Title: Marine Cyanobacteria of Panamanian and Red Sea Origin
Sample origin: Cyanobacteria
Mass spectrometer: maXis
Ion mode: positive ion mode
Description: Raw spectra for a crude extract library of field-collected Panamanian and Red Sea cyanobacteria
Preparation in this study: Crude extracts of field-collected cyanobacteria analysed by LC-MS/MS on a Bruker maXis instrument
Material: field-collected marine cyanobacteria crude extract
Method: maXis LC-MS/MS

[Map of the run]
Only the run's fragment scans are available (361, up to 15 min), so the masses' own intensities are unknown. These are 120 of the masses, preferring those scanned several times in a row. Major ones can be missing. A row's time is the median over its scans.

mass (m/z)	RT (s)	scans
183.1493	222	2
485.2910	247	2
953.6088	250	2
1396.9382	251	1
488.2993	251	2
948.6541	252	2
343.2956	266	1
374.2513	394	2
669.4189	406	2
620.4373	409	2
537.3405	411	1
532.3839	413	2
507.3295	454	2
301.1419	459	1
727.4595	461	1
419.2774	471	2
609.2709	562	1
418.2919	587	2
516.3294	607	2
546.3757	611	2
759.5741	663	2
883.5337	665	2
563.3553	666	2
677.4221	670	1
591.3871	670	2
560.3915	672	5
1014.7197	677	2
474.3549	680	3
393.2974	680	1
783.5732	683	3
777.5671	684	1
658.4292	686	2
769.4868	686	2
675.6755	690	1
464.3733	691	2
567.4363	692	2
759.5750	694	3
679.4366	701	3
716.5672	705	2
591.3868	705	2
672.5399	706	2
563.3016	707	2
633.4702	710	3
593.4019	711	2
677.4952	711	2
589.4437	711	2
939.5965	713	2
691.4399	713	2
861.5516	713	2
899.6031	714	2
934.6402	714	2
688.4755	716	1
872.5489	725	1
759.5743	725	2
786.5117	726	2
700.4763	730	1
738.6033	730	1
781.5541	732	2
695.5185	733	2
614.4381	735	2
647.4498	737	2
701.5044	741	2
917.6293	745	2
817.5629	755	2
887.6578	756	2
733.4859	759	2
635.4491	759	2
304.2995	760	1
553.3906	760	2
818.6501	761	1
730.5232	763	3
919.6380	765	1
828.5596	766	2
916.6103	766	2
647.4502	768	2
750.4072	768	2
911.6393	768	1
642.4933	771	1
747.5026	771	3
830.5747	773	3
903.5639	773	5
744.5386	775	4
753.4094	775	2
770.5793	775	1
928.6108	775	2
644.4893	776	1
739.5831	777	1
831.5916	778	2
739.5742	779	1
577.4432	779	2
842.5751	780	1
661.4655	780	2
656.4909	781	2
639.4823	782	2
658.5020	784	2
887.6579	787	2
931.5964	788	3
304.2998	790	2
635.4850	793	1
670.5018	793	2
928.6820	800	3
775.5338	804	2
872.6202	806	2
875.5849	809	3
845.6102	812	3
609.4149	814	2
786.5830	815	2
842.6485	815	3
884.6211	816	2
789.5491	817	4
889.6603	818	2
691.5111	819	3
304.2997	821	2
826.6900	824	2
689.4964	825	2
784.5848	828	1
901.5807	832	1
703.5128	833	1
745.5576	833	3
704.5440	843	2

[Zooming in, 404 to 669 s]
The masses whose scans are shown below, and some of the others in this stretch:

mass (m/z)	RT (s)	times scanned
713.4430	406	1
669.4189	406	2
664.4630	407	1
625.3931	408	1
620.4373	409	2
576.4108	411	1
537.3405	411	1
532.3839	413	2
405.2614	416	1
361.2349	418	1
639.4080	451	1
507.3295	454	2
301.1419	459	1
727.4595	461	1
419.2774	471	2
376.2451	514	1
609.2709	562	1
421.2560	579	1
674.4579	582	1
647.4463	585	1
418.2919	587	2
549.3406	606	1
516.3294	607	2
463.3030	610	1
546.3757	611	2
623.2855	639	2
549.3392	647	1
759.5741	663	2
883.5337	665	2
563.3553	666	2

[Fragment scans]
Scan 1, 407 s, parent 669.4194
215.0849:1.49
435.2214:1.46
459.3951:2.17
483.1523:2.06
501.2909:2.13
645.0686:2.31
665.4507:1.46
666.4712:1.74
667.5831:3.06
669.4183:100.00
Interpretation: The ion is C34H62NaO11+. Another ion of the same compound would help confirm this.

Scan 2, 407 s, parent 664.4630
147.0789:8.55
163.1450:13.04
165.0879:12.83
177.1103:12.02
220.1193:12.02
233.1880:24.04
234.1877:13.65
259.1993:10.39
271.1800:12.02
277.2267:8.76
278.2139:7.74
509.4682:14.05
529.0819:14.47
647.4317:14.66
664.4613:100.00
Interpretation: The ion is C34H66NO11+. Estimated probability 0.94. Class: Benzene and substituted derivatives. A better scan would help confirm this.
Assigned peaks: 147.0789 C10H11O+; 177.1103 C8H17O4+; 220.1193 C9H18NO5+; 233.1880 C16H25O+; 234.1877 C15H24NO+; 278.2139 C17H28NO2+; 647.4317 C34H63O11+ loss of NH3; 664.4613 C34H66NO11+ (precursor)

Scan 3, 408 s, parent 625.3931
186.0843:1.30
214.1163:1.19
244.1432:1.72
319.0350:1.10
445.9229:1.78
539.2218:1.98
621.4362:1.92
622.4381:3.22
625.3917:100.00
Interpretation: The ion is C32H58NaO10+. Another ion of the same compound would help confirm this.

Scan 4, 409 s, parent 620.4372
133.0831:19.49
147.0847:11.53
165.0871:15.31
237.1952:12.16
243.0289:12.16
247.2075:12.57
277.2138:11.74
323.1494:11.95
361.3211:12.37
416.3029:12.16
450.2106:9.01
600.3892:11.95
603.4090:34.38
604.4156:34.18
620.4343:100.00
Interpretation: The ion is C32H62NO10+. Estimated probability 0.93. Class: Benzene and substituted derivatives. A better scan would help confirm this.
Assigned peaks: 247.2075 C17H27O+; 277.2138 C18H29O2+; 323.1494 C17H23O6+; 416.3029 C22H42NO6+; 603.4090 C32H59O10+ loss of NH3; 620.4343 C32H62NO10+ (precursor)

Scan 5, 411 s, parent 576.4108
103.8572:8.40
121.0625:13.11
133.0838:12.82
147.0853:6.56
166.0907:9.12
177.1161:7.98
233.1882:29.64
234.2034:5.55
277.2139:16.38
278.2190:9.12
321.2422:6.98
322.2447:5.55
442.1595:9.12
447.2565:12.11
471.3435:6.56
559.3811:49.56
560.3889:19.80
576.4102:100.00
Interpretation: [M+NH4]+ of C30H54O9, probably Anapoe-X-114, CC(C)(C)CC(C)(C)c1ccc(OCCOCCOCCOCCOCCOCCOCCOCCO)cc1. Estimated probability 0.72. Class: Benzene and substituted derivatives.
Assigned peaks: 233.1882 C16H25O+ from *CCOc1ccc(C(C)(C)CC(C)(C)C)cc1; 277.2139 C18H29O2+ from *CCOCCOc1ccc(C(C)(C)CC(C)(C)C)cc1; 447.2565 C22H39O9+ from *c1ccc(OCCOCCOCCOCCOCCOCCOCCOCCO)cc1; 559.3811 C30H55O9+ loss of NH3; 576.4102 C30H58NO9+ (precursor)
Possible structures for C30H54O9 [M+NH4]+ (probability): Anapoe-X-114, CC(C)(C)CC(C)(C)c1ccc(OCCOCCOCCOCCOCCOCCOCCOCCO)cc1: 72%; CCCCCCCCc1ccc(OCCOCCOCCOCCOCCOCCOCCOCCO)cc1: 4%; something else: 24%

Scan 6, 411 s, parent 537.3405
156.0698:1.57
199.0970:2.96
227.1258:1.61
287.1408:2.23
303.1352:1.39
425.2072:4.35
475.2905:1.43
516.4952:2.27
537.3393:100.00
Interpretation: Ion formula probably C28H50NaO8+. A better scan would help confirm this.

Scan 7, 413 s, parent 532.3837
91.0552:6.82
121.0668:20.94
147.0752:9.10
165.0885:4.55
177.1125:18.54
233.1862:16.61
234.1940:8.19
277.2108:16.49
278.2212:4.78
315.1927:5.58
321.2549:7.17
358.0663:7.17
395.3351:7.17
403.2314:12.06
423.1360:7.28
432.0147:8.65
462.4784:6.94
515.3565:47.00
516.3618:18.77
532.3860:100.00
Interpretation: [M+NH4]+ of C28H50O8; best candidate, uncertain: CC(C)(C)CC(C)(C)c1ccc(OCCOCCOCCOCCOCCOCCOCCO)cc1. Estimated probability 0.69. Class: Benzene and substituted derivatives. A better scan would help confirm this.
Assigned peaks: 91.0552 C7H7+; 403.2314 C20H35O8+; 515.3565 C28H51O8+ loss of NH3; 532.3860 C28H54NO8+ (precursor)
Possible structures for C28H50O8 [M+NH4]+ (probability): CC(C)(C)CC(C)(C)c1ccc(OCCOCCOCCOCCOCCOCCOCCO)cc1: 69%; CCCCCC(C)(C)c1ccc(OCCOCCOCCOCCOCCOCCOCCO)cc1: 3%; something else: 28%

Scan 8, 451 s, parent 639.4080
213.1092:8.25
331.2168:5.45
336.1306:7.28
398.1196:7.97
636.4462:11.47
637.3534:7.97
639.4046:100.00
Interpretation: Ion formula probably C33H60NaO10+. Another ion of the same compound would help confirm this.

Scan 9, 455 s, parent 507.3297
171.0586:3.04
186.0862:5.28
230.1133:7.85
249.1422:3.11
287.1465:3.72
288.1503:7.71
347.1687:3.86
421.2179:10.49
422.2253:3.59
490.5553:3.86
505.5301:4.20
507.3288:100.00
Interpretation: Ion formula probably C29H47O7+. A better scan would help confirm this.

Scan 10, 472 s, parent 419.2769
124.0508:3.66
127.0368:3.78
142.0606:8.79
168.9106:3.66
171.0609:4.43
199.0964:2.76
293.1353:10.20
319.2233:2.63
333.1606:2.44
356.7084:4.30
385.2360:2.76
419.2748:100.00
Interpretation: Ion formula probably C25H39O5+. Estimated probability 0.64.
Assigned peaks: 199.0964 C10H15O4+; 293.1353 C16H21O5+; 319.2233 C20H31O3+; 385.2360 C24H33O4+; 419.2748 C25H39O5+ (precursor)
Possible structures for C25H38O5 [M+H]+ (probability): CCCCCCCCCC(=O)Oc1ccc(C=O)cc1OC(=O)CCCCCCC: 11%; something else: 89%

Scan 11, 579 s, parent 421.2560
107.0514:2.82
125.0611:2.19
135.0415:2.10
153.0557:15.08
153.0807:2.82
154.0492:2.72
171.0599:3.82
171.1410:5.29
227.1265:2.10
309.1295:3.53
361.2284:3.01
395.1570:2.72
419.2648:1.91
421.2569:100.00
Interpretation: [M+H]+ of C25H34F2O3, probably CC(C=CC=C(C)c1cc(C(C)(C)C)cc(C(C)(C)C)c1OCC(F)F)=CC(=O)O. A better scan would help confirm this. Estimated probability 0.80.
Assigned peaks: 107.0514 C4H8FO2+; 153.0557 C8H9O3+; 227.1265 C13H17F2O+; 309.1295 C17H19F2O3+; 421.2569 C25H35F2O3+ (precursor)
Possible structures for C25H34F2O3 [M+H]+ (probability): CC(C=CC=C(C)c1cc(C(C)(C)C)cc(C(C)(C)C)c1OCC(F)F)=CC(=O)O: 80%; something else: 20%

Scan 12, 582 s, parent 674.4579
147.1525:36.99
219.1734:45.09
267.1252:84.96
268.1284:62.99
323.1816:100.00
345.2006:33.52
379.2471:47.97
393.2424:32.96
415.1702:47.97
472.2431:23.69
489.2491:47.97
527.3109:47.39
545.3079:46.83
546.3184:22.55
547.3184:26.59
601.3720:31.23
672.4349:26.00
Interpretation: Ion formula probably C39H64NO8+. A better scan would help confirm this. Estimated probability 0.75.
Assigned peaks: 219.1734 C15H23O+; 379.2471 C22H35O5+; 489.2491 C27H37O8+; 545.3079 C31H45O8+; 601.3720 C35H53O8+ loss of C4H11N

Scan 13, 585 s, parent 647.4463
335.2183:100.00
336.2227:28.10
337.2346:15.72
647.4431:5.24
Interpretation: Ion formula probably C36H64NaO8+. A better scan would help confirm this. Estimated probability 0.74.

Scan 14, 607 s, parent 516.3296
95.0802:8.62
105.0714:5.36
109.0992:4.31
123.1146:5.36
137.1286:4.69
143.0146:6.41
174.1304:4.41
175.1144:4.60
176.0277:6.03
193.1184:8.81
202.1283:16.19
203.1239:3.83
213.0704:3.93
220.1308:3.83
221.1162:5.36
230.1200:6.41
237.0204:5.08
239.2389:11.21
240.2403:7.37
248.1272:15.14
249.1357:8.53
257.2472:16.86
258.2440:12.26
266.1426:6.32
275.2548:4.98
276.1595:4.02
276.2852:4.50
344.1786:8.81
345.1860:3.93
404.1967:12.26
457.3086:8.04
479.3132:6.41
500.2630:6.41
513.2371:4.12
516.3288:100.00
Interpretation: Ion C28H47NNaO6+, likely [M+Na]+ of C28H47NO6; structure open. A better scan would help confirm this. Estimated probability 0.81.
Assigned peaks: 105.0714 C8H9+; 193.1184 C10H18NaO2+; 213.0704 C17H9+; 230.1200 C14H16NO2+; 239.2389 C16H31O+; 257.2472 C16H33O2+; 258.2440 C15H32NO2+; 516.3288 C28H47NNaO6+ (precursor)

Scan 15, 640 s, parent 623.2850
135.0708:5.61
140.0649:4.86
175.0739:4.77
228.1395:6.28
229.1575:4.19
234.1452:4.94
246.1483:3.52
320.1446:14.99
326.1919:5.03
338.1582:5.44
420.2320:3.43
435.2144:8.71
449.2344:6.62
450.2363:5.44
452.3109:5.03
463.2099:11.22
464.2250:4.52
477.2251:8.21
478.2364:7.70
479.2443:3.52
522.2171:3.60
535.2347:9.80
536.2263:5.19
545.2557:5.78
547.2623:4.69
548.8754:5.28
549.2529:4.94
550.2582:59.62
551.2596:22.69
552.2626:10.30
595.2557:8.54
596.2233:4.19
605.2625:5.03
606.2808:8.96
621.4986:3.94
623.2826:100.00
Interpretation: Ion C36H39N4O6+, likely [M+H]+ of C36H38N4O6; structure open. Estimated probability 0.86. Class: Tetrapyrroles and derivatives. A better scan would help confirm this.
Assigned peaks: 228.1395 C15H18NO+; 229.1575 C16H21O+; 234.1452 C9H20N3O4+; 246.1483 C15H20NO2+; 320.1446 C24H18N+; 326.1919 C24H24N+; 338.1582 C17H24NO6+; 450.2363 C26H32N3O4+; 464.2250 C31H30NO3+; 522.2171 C35H28N3O2+; 535.2347 C32H31N4O4+ loss of C4H8O2; 545.2557 C34H33N4O3+ loss of C2H6O3; 547.2623 C35H35N2O4+ loss of CH4N2O2; 549.2529 C33H33N4O4+ loss of C3H6O2; 550.2582 C35H36NO5+ loss of CH3N3O; 595.2557 C34H35N4O6+ loss of C2H4; 623.2826 C36H39N4O6+ (precursor)

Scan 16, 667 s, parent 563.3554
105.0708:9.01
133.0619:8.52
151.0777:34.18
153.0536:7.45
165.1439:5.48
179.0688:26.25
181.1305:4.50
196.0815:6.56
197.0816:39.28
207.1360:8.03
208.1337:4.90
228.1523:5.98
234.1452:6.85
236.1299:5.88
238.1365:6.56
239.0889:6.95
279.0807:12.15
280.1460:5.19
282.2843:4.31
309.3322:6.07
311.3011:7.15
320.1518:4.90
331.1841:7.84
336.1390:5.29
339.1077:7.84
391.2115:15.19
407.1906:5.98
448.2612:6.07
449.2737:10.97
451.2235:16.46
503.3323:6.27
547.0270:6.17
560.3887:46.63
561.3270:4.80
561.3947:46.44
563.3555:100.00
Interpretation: Ion formula probably C30H52NaO8+.

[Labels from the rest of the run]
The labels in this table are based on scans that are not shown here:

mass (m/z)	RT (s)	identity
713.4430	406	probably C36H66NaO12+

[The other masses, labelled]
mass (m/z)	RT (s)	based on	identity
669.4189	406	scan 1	probably C34H62NaO11+
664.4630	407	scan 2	probably C34H66NO11+
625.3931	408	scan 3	probably C32H58NaO10+
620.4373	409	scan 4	probably C32H62NO10+
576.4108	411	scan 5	likely Anapoe-X-114, C30H54O9 [M+NH4]+, usually a lab contaminant
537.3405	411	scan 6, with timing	probably [M+Na]+ of the molecule that gives 532.3839 (C28H50O8), usually a lab contaminant
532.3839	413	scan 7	tentatively CC(C)(C)CC(C)(C)c1ccc(OCCOCCOCCOCCOCCOCCOCCO)cc1, C28H50O8 [M+NH4]+, usually a lab contaminant
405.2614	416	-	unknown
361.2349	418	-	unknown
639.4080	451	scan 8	tentatively C33H60NaO10+
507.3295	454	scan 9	tentatively C29H47O7+
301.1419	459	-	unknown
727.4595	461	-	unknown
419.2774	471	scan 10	tentatively C25H39O5+
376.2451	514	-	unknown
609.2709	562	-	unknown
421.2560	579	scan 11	likely CC(C=CC=C(C)c1cc(C(C)(C)C)cc(C(C)(C)C)c1OCC(F)F)=CC(=O)O, C25H34F2O3 [M+H]+
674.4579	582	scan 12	tentatively C39H64NO8+
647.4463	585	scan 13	tentatively C36H64NaO8+
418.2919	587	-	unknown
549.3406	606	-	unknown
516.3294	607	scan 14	probably C28H47NO6 [M+Na]+
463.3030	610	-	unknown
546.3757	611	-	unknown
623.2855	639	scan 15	probably C36H38N4O6 [M+H]+
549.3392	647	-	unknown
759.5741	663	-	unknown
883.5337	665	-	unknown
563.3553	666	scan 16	tentatively C30H52NaO8+

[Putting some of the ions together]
- At 413 s, 2 masses probably come from one molecule, tentatively CC(C)(C)CC(C)(C)c1ccc(OCCOCCOCCOCCOCCOCCOCCO)cc1 (C28H50O8), usually a lab contaminant: 532.3839 [M+NH4]+ and 537.3405 [M+Na]+.